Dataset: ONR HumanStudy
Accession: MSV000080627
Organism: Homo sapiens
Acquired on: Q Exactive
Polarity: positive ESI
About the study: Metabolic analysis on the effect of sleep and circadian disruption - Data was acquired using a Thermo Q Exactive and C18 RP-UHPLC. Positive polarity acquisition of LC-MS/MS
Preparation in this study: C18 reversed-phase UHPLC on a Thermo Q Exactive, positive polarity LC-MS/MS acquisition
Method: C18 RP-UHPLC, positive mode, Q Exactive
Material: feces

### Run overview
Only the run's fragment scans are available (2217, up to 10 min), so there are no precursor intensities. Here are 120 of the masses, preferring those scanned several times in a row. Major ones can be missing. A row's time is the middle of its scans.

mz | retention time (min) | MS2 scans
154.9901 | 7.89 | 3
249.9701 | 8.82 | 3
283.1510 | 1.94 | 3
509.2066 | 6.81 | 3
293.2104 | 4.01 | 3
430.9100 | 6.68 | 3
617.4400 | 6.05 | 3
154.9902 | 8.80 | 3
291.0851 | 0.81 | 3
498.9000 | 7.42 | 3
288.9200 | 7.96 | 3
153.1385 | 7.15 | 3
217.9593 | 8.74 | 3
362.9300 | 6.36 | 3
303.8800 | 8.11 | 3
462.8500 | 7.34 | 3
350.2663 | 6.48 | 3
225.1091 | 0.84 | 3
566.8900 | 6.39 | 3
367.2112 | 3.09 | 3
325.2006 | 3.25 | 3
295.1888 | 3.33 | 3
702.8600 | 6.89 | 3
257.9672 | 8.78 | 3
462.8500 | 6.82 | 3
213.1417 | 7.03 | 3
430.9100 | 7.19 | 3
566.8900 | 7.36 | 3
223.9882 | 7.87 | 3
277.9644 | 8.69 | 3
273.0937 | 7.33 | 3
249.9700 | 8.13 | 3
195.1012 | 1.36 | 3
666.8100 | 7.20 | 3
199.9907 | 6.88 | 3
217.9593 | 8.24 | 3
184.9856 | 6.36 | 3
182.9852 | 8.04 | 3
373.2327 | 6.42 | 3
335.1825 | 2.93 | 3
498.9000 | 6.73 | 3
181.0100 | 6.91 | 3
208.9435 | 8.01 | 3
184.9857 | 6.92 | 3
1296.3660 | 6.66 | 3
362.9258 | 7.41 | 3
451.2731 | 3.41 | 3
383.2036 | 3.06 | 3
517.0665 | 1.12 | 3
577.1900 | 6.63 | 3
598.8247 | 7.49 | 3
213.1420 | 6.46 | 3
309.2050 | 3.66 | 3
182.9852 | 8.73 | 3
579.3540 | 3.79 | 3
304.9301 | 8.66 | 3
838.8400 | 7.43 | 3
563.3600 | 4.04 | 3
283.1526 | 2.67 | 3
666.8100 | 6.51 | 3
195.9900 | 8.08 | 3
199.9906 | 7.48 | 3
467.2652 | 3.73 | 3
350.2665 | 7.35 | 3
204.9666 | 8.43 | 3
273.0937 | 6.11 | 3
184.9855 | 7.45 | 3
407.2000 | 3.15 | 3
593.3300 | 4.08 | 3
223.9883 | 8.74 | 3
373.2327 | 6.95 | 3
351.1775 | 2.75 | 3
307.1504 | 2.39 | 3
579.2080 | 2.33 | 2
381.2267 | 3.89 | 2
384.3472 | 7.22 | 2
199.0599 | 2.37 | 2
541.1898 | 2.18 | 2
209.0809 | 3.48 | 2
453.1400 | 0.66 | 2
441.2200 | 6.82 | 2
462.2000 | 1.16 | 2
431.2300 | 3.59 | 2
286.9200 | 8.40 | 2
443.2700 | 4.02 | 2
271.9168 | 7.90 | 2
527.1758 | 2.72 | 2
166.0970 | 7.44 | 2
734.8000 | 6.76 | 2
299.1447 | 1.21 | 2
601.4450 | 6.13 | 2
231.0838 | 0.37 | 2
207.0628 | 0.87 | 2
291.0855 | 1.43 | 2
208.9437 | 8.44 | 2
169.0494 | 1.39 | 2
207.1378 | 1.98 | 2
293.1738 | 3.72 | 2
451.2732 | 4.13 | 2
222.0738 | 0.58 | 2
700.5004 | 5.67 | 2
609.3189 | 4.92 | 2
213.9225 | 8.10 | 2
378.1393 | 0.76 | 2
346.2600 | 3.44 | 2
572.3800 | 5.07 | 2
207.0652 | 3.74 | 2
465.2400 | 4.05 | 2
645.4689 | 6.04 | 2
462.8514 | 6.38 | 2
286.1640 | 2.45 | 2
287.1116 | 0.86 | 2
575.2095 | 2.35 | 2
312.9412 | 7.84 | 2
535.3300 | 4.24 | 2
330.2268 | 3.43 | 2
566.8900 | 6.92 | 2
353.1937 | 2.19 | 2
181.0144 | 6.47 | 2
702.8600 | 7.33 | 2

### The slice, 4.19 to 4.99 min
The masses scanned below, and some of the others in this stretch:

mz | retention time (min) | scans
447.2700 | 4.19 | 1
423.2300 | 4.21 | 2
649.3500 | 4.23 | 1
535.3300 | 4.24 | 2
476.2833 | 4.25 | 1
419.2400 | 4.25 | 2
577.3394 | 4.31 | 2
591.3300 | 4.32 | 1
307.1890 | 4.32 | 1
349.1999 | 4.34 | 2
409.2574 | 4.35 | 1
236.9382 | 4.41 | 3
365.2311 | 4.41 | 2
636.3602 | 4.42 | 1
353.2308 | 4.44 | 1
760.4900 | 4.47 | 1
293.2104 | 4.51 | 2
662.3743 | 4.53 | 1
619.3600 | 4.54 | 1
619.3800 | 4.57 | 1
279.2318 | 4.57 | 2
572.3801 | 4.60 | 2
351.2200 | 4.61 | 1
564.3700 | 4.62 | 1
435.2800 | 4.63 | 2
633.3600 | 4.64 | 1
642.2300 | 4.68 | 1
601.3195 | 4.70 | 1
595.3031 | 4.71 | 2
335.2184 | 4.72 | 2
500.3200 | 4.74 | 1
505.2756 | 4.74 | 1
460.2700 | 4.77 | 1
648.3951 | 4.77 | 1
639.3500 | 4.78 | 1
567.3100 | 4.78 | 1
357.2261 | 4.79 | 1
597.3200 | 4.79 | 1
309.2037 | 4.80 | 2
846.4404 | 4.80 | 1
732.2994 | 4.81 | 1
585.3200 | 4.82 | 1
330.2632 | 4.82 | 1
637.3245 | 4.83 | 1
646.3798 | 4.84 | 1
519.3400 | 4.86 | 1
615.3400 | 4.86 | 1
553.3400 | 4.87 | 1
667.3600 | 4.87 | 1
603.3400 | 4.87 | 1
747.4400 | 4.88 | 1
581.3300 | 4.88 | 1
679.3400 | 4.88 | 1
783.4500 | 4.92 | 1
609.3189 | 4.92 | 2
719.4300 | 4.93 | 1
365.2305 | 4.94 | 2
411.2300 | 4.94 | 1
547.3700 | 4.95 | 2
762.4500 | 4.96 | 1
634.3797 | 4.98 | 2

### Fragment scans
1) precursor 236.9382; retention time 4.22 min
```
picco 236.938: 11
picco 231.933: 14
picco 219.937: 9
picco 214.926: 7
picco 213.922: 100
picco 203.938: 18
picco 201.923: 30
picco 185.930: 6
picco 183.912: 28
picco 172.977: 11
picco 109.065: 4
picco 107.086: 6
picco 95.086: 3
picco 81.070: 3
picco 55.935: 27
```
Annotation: Reads as inorganic or metal-containing ion. (p = 0.80)

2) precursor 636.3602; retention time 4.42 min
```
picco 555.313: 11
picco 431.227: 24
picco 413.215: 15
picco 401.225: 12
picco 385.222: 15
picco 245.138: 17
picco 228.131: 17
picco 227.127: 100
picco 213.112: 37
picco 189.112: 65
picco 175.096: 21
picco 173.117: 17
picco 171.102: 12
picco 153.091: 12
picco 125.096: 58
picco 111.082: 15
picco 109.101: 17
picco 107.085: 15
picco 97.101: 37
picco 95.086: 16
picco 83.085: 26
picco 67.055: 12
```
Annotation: Ion C30H54NO13+, likely [M+NH4]+ of C30H50O13; structure open. (p = 0.97).
Assigned peaks:
m/z 555.313 C29H47O10+
m/z 431.227 C21H35O9+
m/z 413.215 C21H33O8+
m/z 385.222 C20H33O7+
m/z 245.138 C12H21O5+
m/z 227.127 C12H19O4+
m/z 213.112 C11H17O4+
m/z 189.112 C9H17O4+
m/z 175.096 C8H15O4+
m/z 173.117 C9H17O3+
m/z 171.102 C9H15O3+
m/z 153.091 C9H13O2+
m/z 111.082 C7H11O+
m/z 109.101 C8H13+
m/z 107.085 C8H11+
m/z 97.101 C7H13+
m/z 95.086 C7H11+
m/z 83.085 C6H11+
m/z 67.055 C5H7+

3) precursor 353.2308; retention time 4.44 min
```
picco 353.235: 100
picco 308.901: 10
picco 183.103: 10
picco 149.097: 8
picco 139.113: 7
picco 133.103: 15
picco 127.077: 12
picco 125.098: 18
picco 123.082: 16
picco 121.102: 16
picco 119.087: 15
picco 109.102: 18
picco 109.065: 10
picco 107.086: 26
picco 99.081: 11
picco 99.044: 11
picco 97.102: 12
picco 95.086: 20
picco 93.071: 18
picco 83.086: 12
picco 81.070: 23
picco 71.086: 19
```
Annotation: Composition C20H33O5+; not identified further. Another ion of the same compound would help confirm this. (p = 0.98).
Assigned peaks:
m/z 353.235 C20H33O5+ (precursor)
m/z 183.103 C10H15O3+
m/z 149.097 C10H13O+
m/z 139.113 C9H15O+
m/z 133.103 C10H13+
m/z 127.077 C7H11O2+
m/z 121.102 C9H13+
m/z 109.102 C8H13+
m/z 109.065 C7H9O+
m/z 107.086 C8H11+
m/z 99.081 C6H11O+
m/z 99.044 C5H7O2+
m/z 97.102 C7H13+
m/z 95.086 C7H11+
m/z 93.071 C7H9+
m/z 83.086 C6H11+
m/z 81.070 C6H9+
m/z 71.086 C5H11+

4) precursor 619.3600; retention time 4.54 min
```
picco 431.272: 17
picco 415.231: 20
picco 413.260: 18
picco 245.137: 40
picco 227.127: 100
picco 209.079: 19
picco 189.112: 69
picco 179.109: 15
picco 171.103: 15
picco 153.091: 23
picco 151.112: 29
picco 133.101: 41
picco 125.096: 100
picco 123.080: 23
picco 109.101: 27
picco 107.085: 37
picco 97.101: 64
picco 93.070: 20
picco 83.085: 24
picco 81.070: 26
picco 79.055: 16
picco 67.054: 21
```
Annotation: Small ions: 133.101 C10H13+, 109.101 C8H13+, 107.085 C8H11+, 97.101 C7H13+, 93.070 C7H9+, 83.085 C6H11+, 81.070 C6H9+, 79.055 C6H7+, 67.054 C5H7+. No formula scored well. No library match.

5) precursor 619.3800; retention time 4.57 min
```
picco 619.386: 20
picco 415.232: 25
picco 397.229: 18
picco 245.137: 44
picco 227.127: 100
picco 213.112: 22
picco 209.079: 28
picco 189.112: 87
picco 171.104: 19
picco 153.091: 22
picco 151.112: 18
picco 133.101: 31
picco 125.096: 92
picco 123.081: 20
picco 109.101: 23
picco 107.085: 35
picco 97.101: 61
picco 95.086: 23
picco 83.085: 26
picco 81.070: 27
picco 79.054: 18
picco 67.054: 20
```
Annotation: Composition C30H55N2O11+; not identified further. Another ion of the same compound would help confirm this. (p = 0.95).
Assigned peaks:
m/z 619.386 C30H55N2O11+ (precursor)
m/z 245.137 C12H21O5+
m/z 227.127 C12H19O4+
m/z 213.112 C11H17O4+
m/z 189.112 C9H17O4+
m/z 153.091 C9H13O2+
m/z 151.112 C10H15O+
m/z 133.101 C10H13+
m/z 109.101 C8H13+
m/z 107.085 C8H11+
m/z 97.101 C7H13+
m/z 95.086 C7H11+
m/z 83.085 C6H11+
m/z 81.070 C6H9+
m/z 79.054 C6H7+
m/z 67.054 C5H7+

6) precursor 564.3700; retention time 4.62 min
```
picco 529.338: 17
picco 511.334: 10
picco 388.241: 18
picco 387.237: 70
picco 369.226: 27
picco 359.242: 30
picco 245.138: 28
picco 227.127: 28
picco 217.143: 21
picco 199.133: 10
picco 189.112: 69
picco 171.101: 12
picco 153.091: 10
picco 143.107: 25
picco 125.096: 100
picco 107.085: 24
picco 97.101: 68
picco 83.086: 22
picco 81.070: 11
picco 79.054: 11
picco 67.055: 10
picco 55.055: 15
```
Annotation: Ion C28H54NO10+, likely [M+NH4]+ of C28H50O10; structure open. (p = 0.96).
Assigned peaks:
m/z 529.338 C28H49O9+ loss of H2O + NH3
m/z 387.237 C20H35O7+
m/z 359.242 C19H35O6+
m/z 245.138 C12H21O5+
m/z 227.127 C12H19O4+
m/z 217.143 C11H21O4+
m/z 199.133 C11H19O3+
m/z 189.112 C9H17O4+
m/z 171.101 C9H15O3+
m/z 153.091 C9H13O2+
m/z 143.107 C8H15O2+
m/z 107.085 C8H11+
m/z 97.101 C7H13+
m/z 83.086 C6H11+
m/z 81.070 C6H9+
m/z 79.054 C6H7+
m/z 67.055 C5H7+
m/z 55.055 C4H7+

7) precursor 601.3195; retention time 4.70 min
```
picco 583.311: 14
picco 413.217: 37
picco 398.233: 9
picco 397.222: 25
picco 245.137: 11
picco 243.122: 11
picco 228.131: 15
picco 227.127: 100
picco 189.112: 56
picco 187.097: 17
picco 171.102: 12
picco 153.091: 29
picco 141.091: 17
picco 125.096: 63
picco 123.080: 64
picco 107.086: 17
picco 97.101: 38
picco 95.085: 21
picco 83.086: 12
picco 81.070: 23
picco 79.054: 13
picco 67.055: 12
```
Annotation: Ion C30H49O12+, likely [M+H]+ of C30H48O12; structure open. (p = 0.93).
Assigned peaks:
m/z 583.311 C30H47O11+ loss of H2O
m/z 413.217 C21H33O8+
m/z 397.222 C21H33O7+
m/z 245.137 C12H21O5+
m/z 243.122 C12H19O5+
m/z 227.127 C12H19O4+
m/z 189.112 C9H17O4+
m/z 187.097 C9H15O4+
m/z 171.102 C9H15O3+
m/z 153.091 C9H13O2+
m/z 141.091 C8H13O2+
m/z 107.086 C8H11+
m/z 97.101 C7H13+
m/z 95.085 C7H11+
m/z 83.086 C6H11+
m/z 81.070 C6H9+
m/z 79.054 C6H7+
m/z 67.055 C5H7+

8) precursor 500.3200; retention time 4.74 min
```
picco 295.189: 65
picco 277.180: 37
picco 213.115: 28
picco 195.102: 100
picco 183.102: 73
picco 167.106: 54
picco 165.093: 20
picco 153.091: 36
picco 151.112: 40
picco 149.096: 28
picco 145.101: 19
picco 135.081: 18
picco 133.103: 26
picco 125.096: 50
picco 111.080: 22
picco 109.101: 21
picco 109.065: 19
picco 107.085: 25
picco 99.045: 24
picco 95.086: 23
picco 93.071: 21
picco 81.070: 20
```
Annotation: Composition C26H46NO8+; not identified further. (p = 0.98).
Assigned peaks:
m/z 295.189 C17H27O4+
m/z 277.180 C17H25O3+
m/z 195.102 C11H15O3+
m/z 183.102 C10H15O3+
m/z 167.106 C10H15O2+
m/z 153.091 C9H13O2+
m/z 151.112 C10H15O+
m/z 149.096 C10H13O+
m/z 145.101 C11H13+
m/z 111.080 C7H11O+
m/z 109.101 C8H13+
m/z 109.065 C7H9O+
m/z 107.085 C8H11+
m/z 99.045 C5H7O2+
m/z 95.086 C7H11+
m/z 93.071 C7H9+
m/z 81.070 C6H9+

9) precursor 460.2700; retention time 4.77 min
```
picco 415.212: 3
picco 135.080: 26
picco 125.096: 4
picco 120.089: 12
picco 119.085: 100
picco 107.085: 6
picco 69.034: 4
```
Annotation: Formula C25H35N5O2 ([M+Na]+), rings plus double bonds: 11. No structure assigned.
Assigned peaks:
m/z 119.085 C9H11+
m/z 107.085 C8H11+
m/z 69.034 C4H5O+

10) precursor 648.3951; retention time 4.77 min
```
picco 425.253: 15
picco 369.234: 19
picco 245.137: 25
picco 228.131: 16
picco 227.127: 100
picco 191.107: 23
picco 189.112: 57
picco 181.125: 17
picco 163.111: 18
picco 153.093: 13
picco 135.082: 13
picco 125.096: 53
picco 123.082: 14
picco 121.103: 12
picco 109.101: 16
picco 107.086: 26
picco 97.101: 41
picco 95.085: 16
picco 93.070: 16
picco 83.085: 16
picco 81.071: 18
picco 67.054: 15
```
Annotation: Ion C32H58NO12+, likely [M+NH4]+ of C32H54O12; structure open. (p = 0.91).
Assigned peaks:
m/z 425.253 C23H37O7+
m/z 245.137 C12H21O5+
m/z 227.127 C12H19O4+
m/z 191.107 C12H15O2+
m/z 189.112 C9H17O4+
m/z 163.111 C11H15O+
m/z 121.103 C9H13+
m/z 109.101 C8H13+
m/z 107.086 C8H11+
m/z 97.101 C7H13+
m/z 95.085 C7H11+
m/z 93.070 C7H9+
m/z 83.085 C6H11+
m/z 81.071 C6H9+
m/z 67.054 C5H7+

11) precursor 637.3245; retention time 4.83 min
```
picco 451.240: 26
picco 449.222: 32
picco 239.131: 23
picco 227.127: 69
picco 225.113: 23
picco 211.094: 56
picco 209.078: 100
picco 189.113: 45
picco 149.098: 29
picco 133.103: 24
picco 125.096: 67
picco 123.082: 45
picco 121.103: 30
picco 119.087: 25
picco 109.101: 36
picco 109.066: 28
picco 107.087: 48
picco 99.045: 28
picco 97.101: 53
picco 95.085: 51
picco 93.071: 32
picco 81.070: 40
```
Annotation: Small ions: 121.103 C9H13+, 109.101 C8H13+, 109.066 C7H9O+, 107.087 C8H11+, 99.045 C5H7O2+, 97.101 C7H13+, 95.085 C7H11+, 93.071 C7H9+, 81.070 C6H9+. No formula scored well. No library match.

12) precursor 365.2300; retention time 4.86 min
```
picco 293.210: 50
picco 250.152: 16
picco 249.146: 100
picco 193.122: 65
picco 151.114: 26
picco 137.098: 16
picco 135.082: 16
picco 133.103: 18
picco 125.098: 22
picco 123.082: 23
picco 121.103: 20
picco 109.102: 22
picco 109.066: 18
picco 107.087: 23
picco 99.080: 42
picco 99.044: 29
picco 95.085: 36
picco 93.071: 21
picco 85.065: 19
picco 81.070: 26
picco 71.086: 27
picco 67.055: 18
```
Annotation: Tentative composition C21H33O5+. This scan alone may not settle the call. (p = 0.69).
Assigned peaks:
m/z 293.210 C18H29O3+ loss of C3H4O2
m/z 193.122 C12H17O2+
m/z 109.102 C8H13+
m/z 109.066 C7H9O+
m/z 107.087 C8H11+
m/z 99.080 C6H11O+
m/z 99.044 C5H7O2+
m/z 95.085 C7H11+
m/z 93.071 C7H9+
m/z 85.065 C5H9O+
m/z 81.070 C6H9+
m/z 71.086 C5H11+
m/z 67.055 C5H7+

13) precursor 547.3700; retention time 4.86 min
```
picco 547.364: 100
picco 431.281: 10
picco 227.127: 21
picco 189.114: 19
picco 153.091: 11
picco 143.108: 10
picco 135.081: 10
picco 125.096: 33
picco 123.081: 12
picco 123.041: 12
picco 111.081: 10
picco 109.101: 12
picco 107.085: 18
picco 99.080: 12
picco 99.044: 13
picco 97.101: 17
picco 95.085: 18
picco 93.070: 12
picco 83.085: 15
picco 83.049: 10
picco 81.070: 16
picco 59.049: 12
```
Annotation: Small ions: 143.108 C8H15O2+, 109.101 C8H13+, 107.085 C8H11+, 97.101 C7H13+, 95.085 C7H11+, 93.070 C7H9+, 83.085 C6H11+, 81.070 C6H9+, 59.049 C3H7O+. No formula scored well. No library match.

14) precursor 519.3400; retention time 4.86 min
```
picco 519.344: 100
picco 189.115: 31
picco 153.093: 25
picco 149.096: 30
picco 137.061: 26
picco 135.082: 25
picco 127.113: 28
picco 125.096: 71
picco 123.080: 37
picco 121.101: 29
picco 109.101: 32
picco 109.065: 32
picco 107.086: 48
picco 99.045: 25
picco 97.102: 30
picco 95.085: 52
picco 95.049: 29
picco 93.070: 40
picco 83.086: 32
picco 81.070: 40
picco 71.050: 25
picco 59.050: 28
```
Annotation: Small ions: 121.101 C9H13+, 109.101 C8H13+, 107.086 C8H11+, 99.045 C5H7O2+, 97.102 C7H13+, 95.085 C7H11+, 93.070 C7H9+, 83.086 C6H11+, 81.070 C6H9+, 59.050 C3H7O+. No formula scored well. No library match.

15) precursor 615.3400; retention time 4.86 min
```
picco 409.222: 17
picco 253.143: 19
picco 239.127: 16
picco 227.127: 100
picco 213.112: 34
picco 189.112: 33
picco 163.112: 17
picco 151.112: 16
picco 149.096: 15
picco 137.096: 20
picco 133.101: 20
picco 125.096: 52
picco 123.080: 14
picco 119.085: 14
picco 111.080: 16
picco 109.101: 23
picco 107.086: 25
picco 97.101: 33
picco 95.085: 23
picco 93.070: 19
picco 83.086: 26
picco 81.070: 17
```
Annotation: Small ions: 133.101 C10H13+, 119.085 C9H11+, 109.101 C8H13+, 107.086 C8H11+, 97.101 C7H13+, 95.085 C7H11+, 93.070 C7H9+, 83.086 C6H11+, 81.070 C6H9+. No formula scored well. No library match.

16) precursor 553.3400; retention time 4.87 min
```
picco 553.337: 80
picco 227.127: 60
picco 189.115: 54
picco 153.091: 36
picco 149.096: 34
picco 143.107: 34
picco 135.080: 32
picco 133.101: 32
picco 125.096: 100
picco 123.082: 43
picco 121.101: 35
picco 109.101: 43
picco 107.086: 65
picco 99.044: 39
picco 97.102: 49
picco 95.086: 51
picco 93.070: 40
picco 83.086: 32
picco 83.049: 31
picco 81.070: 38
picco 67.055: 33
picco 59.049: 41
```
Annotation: Candidate ion formulas, none certain: C29H50N2O6P+ 0.51. Assuming C29H50N2O6P+: fragments: 153.091 C9H13O2+, 149.096 C10H13O+, 143.107 C8H15O2+, 133.101 C10H13+, 121.101 C9H13+, 109.101 C8H13+, 107.086 C8H11+, 99.044 C5H7O2+, 97.102 C7H13+, 95.086 C7H11+, 93.070 C7H9+, 83.086 C6H11+, 83.049 C5H7O+, 81.070 C6H9+, 67.055 C5H7+, 59.049 C3H7O+. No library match.

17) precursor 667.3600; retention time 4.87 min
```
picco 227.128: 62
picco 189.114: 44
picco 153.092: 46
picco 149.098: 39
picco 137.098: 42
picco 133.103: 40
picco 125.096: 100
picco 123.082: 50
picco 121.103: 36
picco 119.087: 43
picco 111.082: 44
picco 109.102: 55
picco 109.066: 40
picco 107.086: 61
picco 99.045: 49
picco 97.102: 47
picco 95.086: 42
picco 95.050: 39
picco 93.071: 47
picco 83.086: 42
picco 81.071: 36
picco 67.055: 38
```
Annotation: Small ions: 121.103 C9H13+, 111.082 C7H11O+, 109.102 C8H13+, 109.066 C7H9O+, 107.086 C8H11+, 99.045 C5H7O2+, 97.102 C7H13+, 95.086 C7H11+, 93.071 C7H9+, 83.086 C6H11+, 81.071 C6H9+, 67.055 C5H7+. No formula scored well. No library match.

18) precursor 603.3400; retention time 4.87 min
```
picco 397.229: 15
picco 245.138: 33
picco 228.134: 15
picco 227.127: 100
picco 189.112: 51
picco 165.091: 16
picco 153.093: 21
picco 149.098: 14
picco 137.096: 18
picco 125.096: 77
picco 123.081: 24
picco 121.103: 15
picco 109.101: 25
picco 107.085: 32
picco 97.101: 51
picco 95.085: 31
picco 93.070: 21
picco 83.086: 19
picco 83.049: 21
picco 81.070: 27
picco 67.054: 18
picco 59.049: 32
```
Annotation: Tentative composition C30H51O12+.
Assigned peaks:
m/z 245.138 C12H21O5+
m/z 227.127 C12H19O4+
m/z 189.112 C9H17O4+
m/z 165.091 C10H13O2+
m/z 137.096 C9H13O+
m/z 109.101 C8H13+
m/z 107.085 C8H11+
m/z 97.101 C7H13+
m/z 95.085 C7H11+
m/z 93.070 C7H9+
m/z 83.086 C6H11+
m/z 83.049 C5H7O+
m/z 81.070 C6H9+
m/z 67.054 C5H7+
m/z 59.049 C3H7O+

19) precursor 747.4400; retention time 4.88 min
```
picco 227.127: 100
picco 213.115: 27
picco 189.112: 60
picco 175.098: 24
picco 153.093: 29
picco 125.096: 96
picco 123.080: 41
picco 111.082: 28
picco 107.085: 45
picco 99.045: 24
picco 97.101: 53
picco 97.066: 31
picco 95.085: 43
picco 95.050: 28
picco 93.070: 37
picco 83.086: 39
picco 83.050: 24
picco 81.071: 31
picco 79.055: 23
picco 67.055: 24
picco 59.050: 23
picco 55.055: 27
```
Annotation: Small ions: 111.082 C7H11O+, 107.085 C8H11+, 97.101 C7H13+, 97.066 C6H9O+, 95.085 C7H11+, 83.086 C6H11+, 81.071 C6H9+, 79.055 C6H7+, 67.055 C5H7+, 59.050 C3H7O+, 55.055 C4H7+. No formula scored well. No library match.

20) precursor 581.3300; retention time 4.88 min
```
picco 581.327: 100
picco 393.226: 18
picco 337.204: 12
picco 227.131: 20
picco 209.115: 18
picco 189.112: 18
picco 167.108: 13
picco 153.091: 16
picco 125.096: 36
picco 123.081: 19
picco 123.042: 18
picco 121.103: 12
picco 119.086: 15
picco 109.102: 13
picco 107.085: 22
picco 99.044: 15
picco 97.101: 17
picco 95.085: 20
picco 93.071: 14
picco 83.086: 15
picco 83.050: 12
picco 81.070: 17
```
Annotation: Small ions: 121.103 C9H13+, 119.086 C9H11+, 109.102 C8H13+, 107.085 C8H11+, 97.101 C7H13+, 95.085 C7H11+, 93.071 C7H9+, 83.086 C6H11+, 81.070 C6H9+. No formula scored well. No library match.

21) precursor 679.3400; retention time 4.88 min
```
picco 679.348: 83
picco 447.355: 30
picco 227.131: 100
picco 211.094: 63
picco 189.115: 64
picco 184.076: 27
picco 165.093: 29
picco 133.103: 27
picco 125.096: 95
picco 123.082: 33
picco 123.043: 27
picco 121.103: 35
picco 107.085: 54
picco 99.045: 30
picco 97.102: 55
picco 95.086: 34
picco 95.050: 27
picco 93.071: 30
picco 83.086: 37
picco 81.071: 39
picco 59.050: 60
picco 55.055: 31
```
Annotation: Small ions: 121.103 C9H13+, 107.085 C8H11+, 99.045 C5H7O2+, 97.102 C7H13+, 95.086 C7H11+, 95.050 C6H7O+, 93.071 C7H9+, 83.086 C6H11+, 81.071 C6H9+, 59.050 C3H7O+, 55.055 C4H7+. No formula scored well. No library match.

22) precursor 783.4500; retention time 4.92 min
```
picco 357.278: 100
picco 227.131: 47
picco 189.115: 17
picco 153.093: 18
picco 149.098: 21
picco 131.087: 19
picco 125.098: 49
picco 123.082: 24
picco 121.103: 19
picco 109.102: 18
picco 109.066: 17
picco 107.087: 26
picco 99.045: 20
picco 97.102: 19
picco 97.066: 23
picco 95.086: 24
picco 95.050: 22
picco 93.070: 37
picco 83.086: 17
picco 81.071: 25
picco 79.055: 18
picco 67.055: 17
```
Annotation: Small ions: 109.102 C8H13+, 109.066 C7H9O+, 107.087 C8H11+, 99.045 C5H7O2+, 97.102 C7H13+, 97.066 C6H9O+, 95.086 C7H11+, 95.050 C6H7O+, 93.070 C7H9+, 83.086 C6H11+, 81.071 C6H9+, 79.055 C6H7+, 67.055 C5H7+. No formula scored well. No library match.

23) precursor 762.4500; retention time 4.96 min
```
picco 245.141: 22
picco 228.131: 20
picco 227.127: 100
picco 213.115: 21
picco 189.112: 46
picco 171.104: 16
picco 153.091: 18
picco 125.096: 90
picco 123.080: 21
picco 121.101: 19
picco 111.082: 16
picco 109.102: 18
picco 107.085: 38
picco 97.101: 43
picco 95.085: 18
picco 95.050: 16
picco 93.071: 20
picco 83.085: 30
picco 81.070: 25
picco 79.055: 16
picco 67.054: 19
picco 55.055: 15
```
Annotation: Small ions: 121.101 C9H13+, 111.082 C7H11O+, 109.102 C8H13+, 107.085 C8H11+, 97.101 C7H13+, 95.085 C7H11+, 93.071 C7H9+, 83.085 C6H11+, 81.070 C6H9+, 79.055 C6H7+, 67.054 C5H7+, 55.055 C4H7+. No formula scored well. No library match.

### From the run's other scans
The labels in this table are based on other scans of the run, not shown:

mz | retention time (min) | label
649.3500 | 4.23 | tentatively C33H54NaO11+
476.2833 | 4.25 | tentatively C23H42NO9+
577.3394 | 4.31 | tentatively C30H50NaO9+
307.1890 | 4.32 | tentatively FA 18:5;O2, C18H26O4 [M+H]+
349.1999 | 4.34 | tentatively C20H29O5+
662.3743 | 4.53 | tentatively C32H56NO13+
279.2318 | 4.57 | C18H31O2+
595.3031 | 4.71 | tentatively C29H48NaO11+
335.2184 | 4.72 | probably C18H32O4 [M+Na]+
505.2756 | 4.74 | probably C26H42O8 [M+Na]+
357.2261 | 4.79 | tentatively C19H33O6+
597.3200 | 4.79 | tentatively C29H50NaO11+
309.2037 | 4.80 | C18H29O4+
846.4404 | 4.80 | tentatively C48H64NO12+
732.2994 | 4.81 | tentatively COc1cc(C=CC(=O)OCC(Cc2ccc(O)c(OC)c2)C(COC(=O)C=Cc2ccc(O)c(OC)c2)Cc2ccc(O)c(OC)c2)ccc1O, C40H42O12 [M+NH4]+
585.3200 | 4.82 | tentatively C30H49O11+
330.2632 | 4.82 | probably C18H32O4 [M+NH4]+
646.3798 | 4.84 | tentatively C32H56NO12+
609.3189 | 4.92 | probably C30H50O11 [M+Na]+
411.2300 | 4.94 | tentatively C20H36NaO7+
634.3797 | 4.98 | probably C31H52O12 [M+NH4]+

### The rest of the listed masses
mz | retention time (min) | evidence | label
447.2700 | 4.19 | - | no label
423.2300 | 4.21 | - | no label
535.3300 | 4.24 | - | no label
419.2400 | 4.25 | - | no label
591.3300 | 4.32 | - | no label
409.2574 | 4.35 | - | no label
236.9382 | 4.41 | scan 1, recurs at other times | probably an inorganic or metal-containing ion (perhaps background, or a peak's tail)
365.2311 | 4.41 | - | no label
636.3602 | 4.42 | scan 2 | probably C30H50O13 [M+NH4]+
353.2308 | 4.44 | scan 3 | probably C20H33O5+
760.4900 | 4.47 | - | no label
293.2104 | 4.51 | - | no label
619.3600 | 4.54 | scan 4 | no label
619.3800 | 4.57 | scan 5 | probably C30H55N2O11+
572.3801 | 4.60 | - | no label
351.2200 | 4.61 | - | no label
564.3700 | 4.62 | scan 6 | probably C28H50O10 [M+NH4]+
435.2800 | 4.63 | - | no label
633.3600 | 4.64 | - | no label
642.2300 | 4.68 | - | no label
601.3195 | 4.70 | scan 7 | probably C30H48O12 [M+H]+
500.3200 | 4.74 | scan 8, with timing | probably [M+NH4]+ of the molecule that gives 505.2756 (C26H42O8)
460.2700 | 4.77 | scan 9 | probably C25H35N5O2 [M+Na]+
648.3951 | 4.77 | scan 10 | probably C32H54O12 [M+NH4]+
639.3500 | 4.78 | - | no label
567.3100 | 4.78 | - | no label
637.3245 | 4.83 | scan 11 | no label
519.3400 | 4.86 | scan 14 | no label
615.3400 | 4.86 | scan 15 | no label
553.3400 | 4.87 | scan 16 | no label
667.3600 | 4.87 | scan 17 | no label
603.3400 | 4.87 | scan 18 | tentatively C30H51O12+
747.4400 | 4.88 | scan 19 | no label
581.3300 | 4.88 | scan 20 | no label
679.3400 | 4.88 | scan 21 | no label
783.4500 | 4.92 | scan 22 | no label
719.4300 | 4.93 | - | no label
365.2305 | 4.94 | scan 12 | tentatively C21H33O5+
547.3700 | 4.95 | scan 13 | no label
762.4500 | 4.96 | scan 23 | no label

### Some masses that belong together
- At 4.74 min, 2 masses probably come from one molecule, C26H42O8: 505.2756 [M+Na]+ and 500.3200 [M+NH4]+.